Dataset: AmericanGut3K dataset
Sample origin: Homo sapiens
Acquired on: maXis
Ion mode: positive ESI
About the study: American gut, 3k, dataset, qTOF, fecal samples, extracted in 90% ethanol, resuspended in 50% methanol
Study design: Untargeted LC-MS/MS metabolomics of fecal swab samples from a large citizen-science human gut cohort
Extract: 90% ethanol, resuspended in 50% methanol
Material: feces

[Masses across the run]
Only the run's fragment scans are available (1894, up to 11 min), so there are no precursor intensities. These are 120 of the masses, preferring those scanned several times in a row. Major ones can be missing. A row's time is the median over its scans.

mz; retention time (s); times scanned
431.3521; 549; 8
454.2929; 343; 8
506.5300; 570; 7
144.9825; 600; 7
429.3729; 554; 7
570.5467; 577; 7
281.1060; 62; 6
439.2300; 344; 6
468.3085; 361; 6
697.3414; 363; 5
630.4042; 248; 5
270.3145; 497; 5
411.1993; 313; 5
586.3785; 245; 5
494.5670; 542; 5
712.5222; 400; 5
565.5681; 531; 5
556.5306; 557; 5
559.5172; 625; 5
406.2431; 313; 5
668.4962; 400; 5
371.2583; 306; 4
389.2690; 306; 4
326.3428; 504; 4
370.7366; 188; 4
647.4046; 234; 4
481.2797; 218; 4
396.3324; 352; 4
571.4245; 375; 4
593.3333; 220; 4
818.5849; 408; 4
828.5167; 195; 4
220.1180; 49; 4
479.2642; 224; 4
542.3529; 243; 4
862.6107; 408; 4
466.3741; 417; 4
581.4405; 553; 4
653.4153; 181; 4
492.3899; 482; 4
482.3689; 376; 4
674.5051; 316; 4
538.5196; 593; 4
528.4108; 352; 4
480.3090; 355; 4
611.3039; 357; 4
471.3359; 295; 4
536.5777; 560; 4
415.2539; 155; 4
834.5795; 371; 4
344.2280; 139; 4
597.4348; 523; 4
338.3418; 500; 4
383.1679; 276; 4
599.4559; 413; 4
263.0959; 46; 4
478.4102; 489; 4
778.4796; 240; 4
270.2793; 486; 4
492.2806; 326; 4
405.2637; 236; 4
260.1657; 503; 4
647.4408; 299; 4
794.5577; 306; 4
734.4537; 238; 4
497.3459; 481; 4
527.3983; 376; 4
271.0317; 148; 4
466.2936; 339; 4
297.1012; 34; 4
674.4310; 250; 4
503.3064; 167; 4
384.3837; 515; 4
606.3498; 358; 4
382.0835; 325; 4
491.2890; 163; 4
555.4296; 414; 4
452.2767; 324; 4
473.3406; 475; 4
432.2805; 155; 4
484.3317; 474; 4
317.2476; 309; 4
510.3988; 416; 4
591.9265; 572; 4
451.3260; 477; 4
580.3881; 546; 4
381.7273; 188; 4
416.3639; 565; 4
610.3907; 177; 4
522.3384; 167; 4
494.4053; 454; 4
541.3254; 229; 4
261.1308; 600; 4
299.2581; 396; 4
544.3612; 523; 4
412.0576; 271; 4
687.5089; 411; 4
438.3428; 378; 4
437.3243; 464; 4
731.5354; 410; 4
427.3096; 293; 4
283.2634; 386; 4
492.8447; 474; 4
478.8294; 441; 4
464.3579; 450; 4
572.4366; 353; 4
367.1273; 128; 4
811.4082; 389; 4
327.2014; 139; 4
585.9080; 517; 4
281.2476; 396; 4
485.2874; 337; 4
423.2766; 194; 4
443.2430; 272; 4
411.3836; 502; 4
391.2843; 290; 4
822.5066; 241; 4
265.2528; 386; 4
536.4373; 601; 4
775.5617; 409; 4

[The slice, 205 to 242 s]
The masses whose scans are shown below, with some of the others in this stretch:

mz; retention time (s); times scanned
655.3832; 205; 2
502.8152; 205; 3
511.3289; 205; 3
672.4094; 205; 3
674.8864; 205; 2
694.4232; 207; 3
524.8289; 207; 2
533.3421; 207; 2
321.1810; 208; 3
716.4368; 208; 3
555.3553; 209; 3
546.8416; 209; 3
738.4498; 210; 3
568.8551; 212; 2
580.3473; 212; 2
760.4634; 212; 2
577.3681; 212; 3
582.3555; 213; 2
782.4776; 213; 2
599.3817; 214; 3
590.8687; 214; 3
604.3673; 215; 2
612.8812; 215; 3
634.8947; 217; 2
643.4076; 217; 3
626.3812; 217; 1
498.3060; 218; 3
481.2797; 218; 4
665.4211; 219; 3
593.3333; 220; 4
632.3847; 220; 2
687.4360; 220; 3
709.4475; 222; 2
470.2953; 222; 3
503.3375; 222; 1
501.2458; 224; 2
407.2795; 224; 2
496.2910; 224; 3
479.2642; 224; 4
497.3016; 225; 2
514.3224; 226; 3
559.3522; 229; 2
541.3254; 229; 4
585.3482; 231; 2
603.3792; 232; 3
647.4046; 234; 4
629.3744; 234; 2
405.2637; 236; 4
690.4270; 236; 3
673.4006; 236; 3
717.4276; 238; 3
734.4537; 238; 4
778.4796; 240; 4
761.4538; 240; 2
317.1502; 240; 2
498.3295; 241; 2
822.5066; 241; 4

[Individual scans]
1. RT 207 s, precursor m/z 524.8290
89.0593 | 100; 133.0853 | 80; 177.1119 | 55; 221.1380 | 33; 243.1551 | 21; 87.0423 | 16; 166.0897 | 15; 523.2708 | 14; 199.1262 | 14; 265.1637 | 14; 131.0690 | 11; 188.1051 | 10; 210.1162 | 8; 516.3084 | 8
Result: Small ions: 89.0593 C4H9O2+. Often a marker: 89.0593 (polyethylene glycol unit); isomers are possible. No formula scored well. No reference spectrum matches.

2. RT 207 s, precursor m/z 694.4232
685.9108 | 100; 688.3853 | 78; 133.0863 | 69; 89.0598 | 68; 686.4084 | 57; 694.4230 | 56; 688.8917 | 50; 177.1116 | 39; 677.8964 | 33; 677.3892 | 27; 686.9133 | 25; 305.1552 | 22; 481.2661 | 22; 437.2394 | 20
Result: Best ion formula, uncertain: C30H64NO16+. A better scan would help confirm this. Some main peaks are unassigned, so the spectrum may be mixed.

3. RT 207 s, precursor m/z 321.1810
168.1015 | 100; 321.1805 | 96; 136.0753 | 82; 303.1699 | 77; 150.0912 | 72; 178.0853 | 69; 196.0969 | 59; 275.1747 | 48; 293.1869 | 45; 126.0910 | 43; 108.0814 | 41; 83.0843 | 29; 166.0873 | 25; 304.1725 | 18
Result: Likely formula C17H24N2O4 ([M+H]+, ion C17H25N2O4+).
Peak formulas, by exact mass: 83.0843 = C6H11+; 108.0814 = C7H10N+; 126.0910 = C7H12NO+; 136.0753 = C8H10NO+; 150.0912 = C9H12NO+; 168.1015 = C9H14NO2+; 178.0853 = C10H12NO2+; 196.0969 = C10H14NO3+; 275.1747 = C16H23N2O2+ (CH2O2 lost); 293.1869 = C16H25N2O3+ (CO lost); 303.1699 = C17H23N2O3+ (H2O lost); 321.1805 = C17H25N2O4+ precursor

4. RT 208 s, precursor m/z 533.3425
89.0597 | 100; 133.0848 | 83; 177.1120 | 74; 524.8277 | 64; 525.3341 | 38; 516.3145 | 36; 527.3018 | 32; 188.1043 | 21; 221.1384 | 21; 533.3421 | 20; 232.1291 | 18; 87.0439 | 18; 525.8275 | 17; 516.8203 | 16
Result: Precursor loses NH3 to 516.3145. Tentative formulas, best first: C26H49N2O9+, score 0.52. If right, neutral C26H45NO9, [M+NH4]+. If C26H49N2O9+: assigned product ions: 516.3145 C26H46NO9+, 221.1384 C10H21O5+, 177.1120 C8H17O4+, 89.0597 C4H9O2+, 87.0439 C4H7O2+. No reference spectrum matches.

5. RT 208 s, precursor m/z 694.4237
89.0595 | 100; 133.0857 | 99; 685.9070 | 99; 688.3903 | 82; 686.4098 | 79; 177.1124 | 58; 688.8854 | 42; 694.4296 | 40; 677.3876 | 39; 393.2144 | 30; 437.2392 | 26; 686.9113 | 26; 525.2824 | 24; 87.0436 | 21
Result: Best ion formula, uncertain: C30H64NO16+. A better scan would help confirm this.

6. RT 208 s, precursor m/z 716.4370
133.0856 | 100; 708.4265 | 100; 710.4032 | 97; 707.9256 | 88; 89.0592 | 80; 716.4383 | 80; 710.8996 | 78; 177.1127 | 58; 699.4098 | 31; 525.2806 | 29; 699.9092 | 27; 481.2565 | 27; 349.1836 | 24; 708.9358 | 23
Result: Precursor loses NH3 to 699.4098. Small ions: 89.0592 C4H9O2+. Often a marker: 89.0592 (polyethylene glycol unit); isomers are possible. No formula scored well. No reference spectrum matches.

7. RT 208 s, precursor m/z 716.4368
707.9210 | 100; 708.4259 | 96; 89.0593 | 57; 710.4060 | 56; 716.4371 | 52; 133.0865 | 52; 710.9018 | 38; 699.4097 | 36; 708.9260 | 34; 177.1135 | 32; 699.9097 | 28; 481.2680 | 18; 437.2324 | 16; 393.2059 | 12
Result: Precursor loses NH3 to 699.4097. Small ions: 89.0593 C4H9O2+. Often a marker: 89.0593 (polyethylene glycol unit); isomers are possible. No formula scored well. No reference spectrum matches.

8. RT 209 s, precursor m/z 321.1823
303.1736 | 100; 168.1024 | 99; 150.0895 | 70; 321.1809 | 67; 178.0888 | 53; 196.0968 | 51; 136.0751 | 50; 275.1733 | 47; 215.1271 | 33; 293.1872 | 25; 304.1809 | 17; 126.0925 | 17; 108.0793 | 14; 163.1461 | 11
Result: Likely formula C17H24N2O4 ([M+H]+, ion C17H25N2O4+). A better scan would help confirm this.
Peak formulas, by exact mass: 136.0751 = C8H10NO+; 168.1024 = C9H14NO2+; 196.0968 = C10H14NO3+; 215.1271 = C11H19O4+; 275.1733 = C16H23N2O2+ (CH2O2 lost); 293.1872 = C16H25N2O3+ (CO lost); 321.1809 = C17H25N2O4+ precursor

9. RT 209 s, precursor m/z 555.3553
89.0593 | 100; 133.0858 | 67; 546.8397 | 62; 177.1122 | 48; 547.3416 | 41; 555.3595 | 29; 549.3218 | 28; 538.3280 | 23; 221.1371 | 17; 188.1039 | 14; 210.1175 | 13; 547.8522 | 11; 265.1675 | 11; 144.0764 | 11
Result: Best ion formula, uncertain: C30H51O9+. A better scan would help confirm this.
Peak formulas, by exact mass: 89.0593 = C4H9O2+; 177.1122 = C8H17O4+; 221.1371 = C10H21O5+

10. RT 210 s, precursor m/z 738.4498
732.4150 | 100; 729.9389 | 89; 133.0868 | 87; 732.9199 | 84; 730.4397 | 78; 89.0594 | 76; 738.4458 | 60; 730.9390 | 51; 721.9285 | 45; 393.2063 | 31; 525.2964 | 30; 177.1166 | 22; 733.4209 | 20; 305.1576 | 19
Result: Small ions: 89.0594 C4H9O2+. Often a marker: 89.0594 (polyethylene glycol unit); isomers are possible. No formula scored well. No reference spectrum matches.

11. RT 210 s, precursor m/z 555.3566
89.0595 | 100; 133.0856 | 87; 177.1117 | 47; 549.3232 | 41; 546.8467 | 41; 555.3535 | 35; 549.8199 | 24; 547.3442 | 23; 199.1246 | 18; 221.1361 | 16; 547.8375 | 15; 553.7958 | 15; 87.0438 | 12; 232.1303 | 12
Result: Small ions: 89.0595 C4H9O2+, 87.0438 C4H7O2+. Often a marker: 89.0595 (polyethylene glycol unit); isomers are possible. No formula scored well. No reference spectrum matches.

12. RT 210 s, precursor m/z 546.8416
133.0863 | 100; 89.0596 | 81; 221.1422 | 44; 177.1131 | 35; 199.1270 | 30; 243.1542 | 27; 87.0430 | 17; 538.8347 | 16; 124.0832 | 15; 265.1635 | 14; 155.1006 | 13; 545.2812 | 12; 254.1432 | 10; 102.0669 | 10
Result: Small ions: 89.0596 C4H9O2+, 87.0430 C4H7O2+. Often a marker: 89.0596 (polyethylene glycol unit); isomers are possible. No formula scored well. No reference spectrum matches.

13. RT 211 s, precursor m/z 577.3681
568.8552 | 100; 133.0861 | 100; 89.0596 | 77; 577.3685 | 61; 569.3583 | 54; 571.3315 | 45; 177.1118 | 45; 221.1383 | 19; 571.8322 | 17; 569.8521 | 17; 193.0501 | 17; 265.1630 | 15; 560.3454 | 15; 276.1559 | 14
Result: Small ions: 89.0596 C4H9O2+. Often a marker: 89.0596 (polyethylene glycol unit); isomers are possible. No formula scored well. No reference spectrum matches.

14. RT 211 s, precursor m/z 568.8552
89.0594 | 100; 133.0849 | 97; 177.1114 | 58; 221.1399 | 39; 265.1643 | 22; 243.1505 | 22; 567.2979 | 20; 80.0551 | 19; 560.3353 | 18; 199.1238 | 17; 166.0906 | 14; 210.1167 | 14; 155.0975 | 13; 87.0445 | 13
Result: Small ions: 89.0594 C4H9O2+, 87.0445 C4H7O2+. Often a marker: 89.0594 (polyethylene glycol unit); isomers are possible. No formula scored well. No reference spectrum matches.

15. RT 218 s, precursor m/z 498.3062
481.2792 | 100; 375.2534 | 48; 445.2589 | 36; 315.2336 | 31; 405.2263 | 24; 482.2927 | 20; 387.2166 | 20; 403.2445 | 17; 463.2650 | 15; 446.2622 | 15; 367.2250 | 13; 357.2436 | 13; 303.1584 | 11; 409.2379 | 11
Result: Likely formula C26H40O8 ([M+NH4]+, ion C26H44NO8+).
Peak formulas, by exact mass: 357.2436 = C23H33O3+; 367.2250 = C24H31O3+; 375.2534 = C23H35O4+; 387.2166 = C23H31O5+; 403.2445 = C24H35O5+; 405.2263 = C23H33O6+; 409.2379 = C26H33O4+; 445.2589 = C26H37O6+ (2 H2O + NH3 lost); 481.2792 = C26H41O8+ (NH3 lost)

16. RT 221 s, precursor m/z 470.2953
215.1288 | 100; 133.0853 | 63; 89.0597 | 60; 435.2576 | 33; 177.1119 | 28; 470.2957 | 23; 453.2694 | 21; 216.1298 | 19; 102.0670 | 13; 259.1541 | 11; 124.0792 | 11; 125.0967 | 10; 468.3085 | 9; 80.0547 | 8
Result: Composition C21H44NO10+; not identified further.
Peak formulas, by exact mass: 89.0597 = C4H9O2+; 125.0967 = C8H13O+; 177.1119 = C8H17O4+; 215.1288 = C14H17NO+•; 435.2576 = C21H39O9+ (H2O + NH3 lost); 453.2694 = C21H41O10+ (NH3 lost); 470.2957 = C21H44NO10+ precursor

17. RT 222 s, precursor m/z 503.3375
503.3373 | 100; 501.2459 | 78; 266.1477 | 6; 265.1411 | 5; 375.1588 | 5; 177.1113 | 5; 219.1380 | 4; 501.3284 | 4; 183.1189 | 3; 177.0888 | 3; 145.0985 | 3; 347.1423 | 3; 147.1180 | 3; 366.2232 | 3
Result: Best ion formula, uncertain: C30H47O6+. A better scan would help confirm this.

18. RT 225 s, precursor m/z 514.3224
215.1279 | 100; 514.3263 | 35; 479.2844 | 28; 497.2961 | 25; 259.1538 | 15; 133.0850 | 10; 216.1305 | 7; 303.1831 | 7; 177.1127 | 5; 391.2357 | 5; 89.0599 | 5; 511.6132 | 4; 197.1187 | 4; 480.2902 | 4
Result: Likely formula C23H44O11 ([M+NH4]+, ion C23H48NO11+).
Peak formulas, by exact mass: 89.0599 = C4H9O2+; 177.1127 = C8H17O4+; 215.1279 = C11H19O4+; 259.1538 = C13H23O5+; 479.2844 = C23H43O10+ (H2O + NH3 lost); 497.2961 = C23H45O11+ (NH3 lost); 514.3263 = C23H48NO11+ precursor
Possible structures for C23H44O11 [M+NH4]+ (probability): 20% O=C(O)CCCCCCCC(=O)OCCOCCOCCOCCOCCOCCOCCO (in silico); 80% none of these

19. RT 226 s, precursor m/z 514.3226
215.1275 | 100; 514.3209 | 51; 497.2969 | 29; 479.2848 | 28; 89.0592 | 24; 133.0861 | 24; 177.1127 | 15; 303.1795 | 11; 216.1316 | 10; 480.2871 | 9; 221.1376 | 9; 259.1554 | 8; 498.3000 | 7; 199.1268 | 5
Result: Likely formula C23H44O11 ([M+NH4]+, ion C23H48NO11+).
Peak formulas, by exact mass: 89.0592 = C4H9O2+; 177.1127 = C8H17O4+; 215.1275 = C11H19O4+; 221.1376 = C10H21O5+; 479.2848 = C23H43O10+ (H2O + NH3 lost); 497.2969 = C23H45O11+ (NH3 lost); 514.3209 = C23H48NO11+ precursor
Possible structures for C23H44O11 [M+NH4]+ (probability): 20% O=C(O)CCCCCCCC(=O)OCCOCCOCCOCCOCCOCCOCCO (in silico); 80% none of these

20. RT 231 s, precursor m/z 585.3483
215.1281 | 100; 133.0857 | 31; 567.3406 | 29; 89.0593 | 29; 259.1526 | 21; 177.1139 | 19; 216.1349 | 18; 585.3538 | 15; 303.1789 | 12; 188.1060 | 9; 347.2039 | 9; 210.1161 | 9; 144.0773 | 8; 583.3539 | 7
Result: Likely formula C27H52O13 ([M+H]+, ion C27H53O13+).
Peak formulas, by exact mass: 89.0593 = C4H9O2+; 215.1281 = C11H19O4+; 259.1526 = C13H23O5+; 303.1789 = C15H27O6+; 347.2039 = C17H31O7+; 585.3538 = C27H53O13+ precursor
Possible structures for C27H52O13 [M+H]+ (probability): 17% O=C(O)CCCCCCCC(=O)OCCOCCOCCOCCOCCOCCOCCOCCOCCO (in silico); 4% O=C(CCCCCCCC(=O)OCCOCCOCCOCCOCCO)OCCOCCOCCOCCO (in silico); 79% none of these

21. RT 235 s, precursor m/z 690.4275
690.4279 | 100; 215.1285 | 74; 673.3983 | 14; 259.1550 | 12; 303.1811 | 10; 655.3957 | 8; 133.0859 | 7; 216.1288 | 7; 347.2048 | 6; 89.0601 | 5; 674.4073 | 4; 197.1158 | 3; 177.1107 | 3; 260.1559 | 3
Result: Likely formula C31H60O15 ([M+NH4]+, ion C31H64NO15+).
Peak formulas, by exact mass: 89.0601 = C4H9O2+; 197.1158 = C11H17O3+; 215.1285 = C11H19O4+; 259.1550 = C13H23O5+; 303.1811 = C15H27O6+; 347.2048 = C17H31O7+; 673.3983 = C31H61O15+ (NH3 lost); 690.4279 = C31H64NO15+ precursor
Possible structures for C31H60O15 [M+NH4]+ (probability): 19% O=C(O)CCCCCCCC(=O)OCCOCCOCCOCCOCCOCCOCCOCCOCCOCCOCCO (in silico); 81% none of these

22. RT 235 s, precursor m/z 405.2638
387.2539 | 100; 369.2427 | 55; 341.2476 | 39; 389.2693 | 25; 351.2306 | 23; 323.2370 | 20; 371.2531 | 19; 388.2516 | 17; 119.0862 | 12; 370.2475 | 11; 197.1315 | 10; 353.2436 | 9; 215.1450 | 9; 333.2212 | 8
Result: Composition C24H37O5+; not identified further. Likely class: Steroids and steroid derivatives.
Peak formulas, by exact mass: 119.0862 = C9H11+; 197.1315 = C15H17+; 323.2370 = C23H31O+; 333.2212 = C24H29O+; 341.2476 = C23H33O2+ (CH2O2 + H2O lost); 351.2306 = C24H31O2+ (3 H2O lost); 369.2427 = C24H33O3+ (2 H2O lost); 387.2539 = C24H35O4+ (H2O lost)

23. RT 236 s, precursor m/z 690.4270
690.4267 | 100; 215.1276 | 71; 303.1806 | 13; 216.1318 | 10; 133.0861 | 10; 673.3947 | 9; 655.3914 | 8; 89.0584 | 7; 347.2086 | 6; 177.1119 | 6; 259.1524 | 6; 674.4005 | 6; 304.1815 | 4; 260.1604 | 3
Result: Likely formula C31H60O15 ([M+NH4]+, ion C31H64NO15+).
Peak formulas, by exact mass: 177.1119 = C8H17O4+; 215.1276 = C11H19O4+; 259.1524 = C13H23O5+; 303.1806 = C15H27O6+; 655.3914 = C31H59O14+ (H2O + NH3 lost); 673.3947 = C31H61O15+ (NH3 lost); 690.4267 = C31H64NO15+ precursor
Possible structures for C31H60O15 [M+NH4]+ (probability): 19% O=C(O)CCCCCCCC(=O)OCCOCCOCCOCCOCCOCCOCCOCCOCCOCCOCCO (in silico); 81% none of these

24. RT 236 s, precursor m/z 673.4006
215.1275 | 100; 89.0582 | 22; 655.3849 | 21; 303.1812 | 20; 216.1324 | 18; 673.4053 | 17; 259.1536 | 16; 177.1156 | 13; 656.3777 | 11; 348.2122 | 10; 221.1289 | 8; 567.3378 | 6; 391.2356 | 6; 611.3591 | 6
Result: Comes out with scan 21, and together they fit one molecule, C31H60O15, as [M+NH4]+ there and [M+H]+ here. That would make the ion C31H61O15+.
Peak formulas, by exact mass: 215.1275 = C11H19O4+; 259.1536 = C13H23O5+; 303.1812 = C15H27O6+; 567.3378 = C27H51O12+; 611.3591 = C29H55O13+ (C2H6O2 lost); 655.3849 = C31H59O14+ (H2O lost); 673.4053 = C31H61O15+ precursor
Possible structures for C31H60O15 [M+H]+ (probability): 22% O=C(O)CCCCCCCC(=O)OCCOCCOCCOCCOCCOCCOCCOCCOCCOCCOCCO (in silico); 78% none of these

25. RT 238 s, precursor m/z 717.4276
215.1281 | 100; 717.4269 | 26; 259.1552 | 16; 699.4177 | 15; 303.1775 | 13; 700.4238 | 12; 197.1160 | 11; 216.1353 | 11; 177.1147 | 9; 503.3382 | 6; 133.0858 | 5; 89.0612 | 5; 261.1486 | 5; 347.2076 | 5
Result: Likely formula C33H64O16 ([M+H]+, ion C33H65O16+).
Peak formulas, by exact mass: 197.1160 = C11H17O3+; 215.1281 = C11H19O4+; 261.1486 = C16H21O3+; 347.2076 = C17H31O7+; 699.4177 = C33H63O15+ (H2O lost); 717.4269 = C33H65O16+ precursor
Possible structures for C33H64O16 [M+H]+ (probability): 21% O=C(O)CCCCCCCC(=O)OCCOCCOCCOCCOCCOCCOCCOCCOCCOCCOCCOCCO (in silico); 79% none of these

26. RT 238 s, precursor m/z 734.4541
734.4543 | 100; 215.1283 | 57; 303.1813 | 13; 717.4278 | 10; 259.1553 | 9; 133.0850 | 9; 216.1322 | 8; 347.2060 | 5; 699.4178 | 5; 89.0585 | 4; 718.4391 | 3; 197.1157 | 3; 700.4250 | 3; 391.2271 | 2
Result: Elutes with scan 25, and together they fit one molecule, C33H64O16, as [M+H]+ there and [M+NH4]+ here. So this ion is probably C33H68NO16+.
Peak formulas, by exact mass: 197.1157 = C11H17O3+; 215.1283 = C11H19O4+; 259.1553 = C16H21NO2+•; 303.1813 = C15H27O6+; 347.2060 = C17H31O7+; 391.2271 = C26H31O3+; 699.4178 = C33H63O15+ (H2O + NH3 lost); 717.4278 = C33H65O16+ (NH3 lost); 734.4543 = C33H68NO16+ precursor
Possible structures for C33H64O16 [M+NH4]+ (probability): 19% O=C(O)CCCCCCCC(=O)OCCOCCOCCOCCOCCOCCOCCOCCOCCOCCOCCOCCO (in silico); 81% none of these

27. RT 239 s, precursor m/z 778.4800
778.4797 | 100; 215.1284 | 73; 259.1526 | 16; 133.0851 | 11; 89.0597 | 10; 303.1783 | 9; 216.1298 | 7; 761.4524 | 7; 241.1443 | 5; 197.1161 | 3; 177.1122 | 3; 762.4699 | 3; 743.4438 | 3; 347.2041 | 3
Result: Likely formula C35H68O17 ([M+NH4]+, ion C35H72NO17+).
Peak formulas, by exact mass: 89.0597 = C4H9O2+; 177.1122 = C8H17O4+; 197.1161 = C11H17O3+; 215.1284 = C11H19O4+; 241.1443 = C13H21O4+; 259.1526 = C13H23O5+; 303.1783 = C15H27O6+; 761.4524 = C35H69O17+ (NH3 lost); 778.4797 = C35H72NO17+ precursor
Possible structures for C35H68O17 [M+NH4]+ (probability): 22% O=C(O)CCCCCCCC(=O)OCCOCCOCCOCCOCCOCCOCCOCCOCCOCCOCCOCCOCCO (in silico); 78% none of these

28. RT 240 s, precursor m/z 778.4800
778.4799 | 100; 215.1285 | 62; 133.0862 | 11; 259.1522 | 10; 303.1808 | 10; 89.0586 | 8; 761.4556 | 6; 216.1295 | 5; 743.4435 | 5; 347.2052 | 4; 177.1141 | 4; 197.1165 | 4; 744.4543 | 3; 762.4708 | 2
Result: Likely formula C35H68O17 ([M+NH4]+, ion C35H72NO17+).
Peak formulas, by exact mass: 89.0586 = C4H9O2+; 197.1165 = C11H17O3+; 215.1285 = C11H19O4+; 259.1522 = C13H23O5+; 303.1808 = C15H27O6+; 347.2052 = C17H31O7+; 743.4435 = C35H67O16+ (H2O + NH3 lost); 761.4556 = C35H69O17+ (NH3 lost); 778.4799 = C35H72NO17+ precursor
Possible structures for C35H68O17 [M+NH4]+ (probability): 22% O=C(O)CCCCCCCC(=O)OCCOCCOCCOCCOCCOCCOCCOCCOCCOCCOCCOCCOCCO (in silico); 78% none of these

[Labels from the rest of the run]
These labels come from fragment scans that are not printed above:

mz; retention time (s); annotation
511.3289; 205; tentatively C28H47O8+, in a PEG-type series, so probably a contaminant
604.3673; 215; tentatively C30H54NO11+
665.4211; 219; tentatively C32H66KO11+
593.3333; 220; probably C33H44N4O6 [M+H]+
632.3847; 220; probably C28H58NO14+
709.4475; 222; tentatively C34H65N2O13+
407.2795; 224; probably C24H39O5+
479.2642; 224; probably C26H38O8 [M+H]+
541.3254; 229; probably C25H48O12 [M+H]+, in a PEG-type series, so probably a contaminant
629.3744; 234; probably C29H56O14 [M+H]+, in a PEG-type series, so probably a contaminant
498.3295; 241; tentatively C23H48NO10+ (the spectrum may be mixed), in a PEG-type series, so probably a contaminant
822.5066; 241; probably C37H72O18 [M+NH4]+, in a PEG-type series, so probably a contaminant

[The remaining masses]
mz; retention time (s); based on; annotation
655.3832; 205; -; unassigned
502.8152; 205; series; probably an ethoxylated polymer, one of a series 44.026 Da apart in neutral mass
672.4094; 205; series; probably an ethoxylated polymer, one of a series 44.026 Da apart in neutral mass
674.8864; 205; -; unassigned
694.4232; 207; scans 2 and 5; tentatively C30H64NO16+ (the spectrum may be mixed), in a PEG-type series, so probably a contaminant
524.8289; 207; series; probably an ethoxylated polymer, one of a series 44.026 Da apart in neutral mass
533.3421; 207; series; probably an ethoxylated polymer, one of a series 44.026 Da apart in neutral mass
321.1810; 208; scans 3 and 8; probably C17H24N2O4 [M+H]+
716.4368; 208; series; probably an ethoxylated polymer, one of a series 44.026 Da apart in neutral mass
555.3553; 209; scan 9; tentatively C30H51O9+, in a PEG-type series, so probably a contaminant
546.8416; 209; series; probably an ethoxylated polymer, one of a series 44.026 Da apart in neutral mass
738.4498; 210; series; probably an ethoxylated polymer, one of a series 44.026 Da apart in neutral mass
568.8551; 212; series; probably an ethoxylated polymer, one of a series 44.026 Da apart in neutral mass
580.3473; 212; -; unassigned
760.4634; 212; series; probably an ethoxylated polymer, one of a series 44.026 Da apart in neutral mass
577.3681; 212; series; probably an ethoxylated polymer, one of a series 44.026 Da apart in neutral mass
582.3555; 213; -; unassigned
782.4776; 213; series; probably an ethoxylated polymer, one of a series 44.026 Da apart in neutral mass
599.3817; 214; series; probably an ethoxylated polymer, one of a series 44.026 Da apart in neutral mass
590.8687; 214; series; probably an ethoxylated polymer, one of a series 44.026 Da apart in neutral mass
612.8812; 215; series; probably an ethoxylated polymer, one of a series 44.026 Da apart in neutral mass
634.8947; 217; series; probably an ethoxylated polymer, one of a series 44.026 Da apart in neutral mass
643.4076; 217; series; probably an ethoxylated polymer, one of a series 44.026 Da apart in neutral mass
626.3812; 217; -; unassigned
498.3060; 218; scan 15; probably C26H40O8 [M+NH4]+
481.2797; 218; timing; probably [M+H]+ of the molecule that gives 498.3060 (C26H40O8)
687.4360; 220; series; probably an ethoxylated polymer, one of a series 44.026 Da apart in neutral mass
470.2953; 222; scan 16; C21H44NO10+
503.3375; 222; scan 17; tentatively C30H47O6+
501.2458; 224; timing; probably [M+Na]+ of the molecule that gives 479.2642 (C26H38O8)
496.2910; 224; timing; probably [M+NH4]+ of the molecule that gives 479.2642 (C26H38O8)
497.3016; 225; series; probably an ethoxylated polymer, one of a series 44.026 Da apart in neutral mass
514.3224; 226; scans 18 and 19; probably C23H44O11 [M+NH4]+
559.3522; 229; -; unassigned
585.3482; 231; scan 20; probably C27H52O13 [M+H]+, in a PEG-type series, so probably a contaminant
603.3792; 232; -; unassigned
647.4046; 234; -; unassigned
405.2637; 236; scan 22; C24H37O5+
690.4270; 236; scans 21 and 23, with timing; probably [M+NH4]+ of the molecule that gives 673.4006 (C31H60O15), in a PEG-type series, so probably a contaminant
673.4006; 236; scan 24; probably C31H60O15 [M+H]+, in a PEG-type series, so probably a contaminant
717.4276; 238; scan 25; probably C33H64O16 [M+H]+, in a PEG-type series, so probably a contaminant
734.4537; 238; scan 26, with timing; probably [M+NH4]+ of the molecule that gives 717.4276 (C33H64O16), in a PEG-type series, so probably a contaminant
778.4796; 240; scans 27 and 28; probably C35H68O17 [M+NH4]+, in a PEG-type series, so probably a contaminant
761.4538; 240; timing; probably [M+H]+ of the molecule that gives 778.4796 (C35H68O17), in a PEG-type series, so probably a contaminant
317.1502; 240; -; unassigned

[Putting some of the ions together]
- At 218 s, 2 masses probably come from one molecule, C26H40O8: 498.3060 [M+NH4]+ and 481.2797 [M+H]+.
- At 224 s, 3 masses probably come from one molecule, C26H38O8: 479.2642 [M+H]+, 501.2458 [M+Na]+ and 496.2910 [M+NH4]+.
- At 236 s, 2 masses probably come from one molecule, C31H60O15, in a PEG-type series, so probably a contaminant: 673.4006 [M+H]+ and 690.4270 [M+NH4]+.
- At 238 s, 2 masses probably come from one molecule, C33H64O16, in a PEG-type series, so probably a contaminant: 717.4276 [M+H]+ and 734.4537 [M+NH4]+.
- At 240 s, 2 masses probably come from one molecule, C35H68O17, in a PEG-type series, so probably a contaminant: 778.4796 [M+NH4]+ and 761.4538 [M+H]+.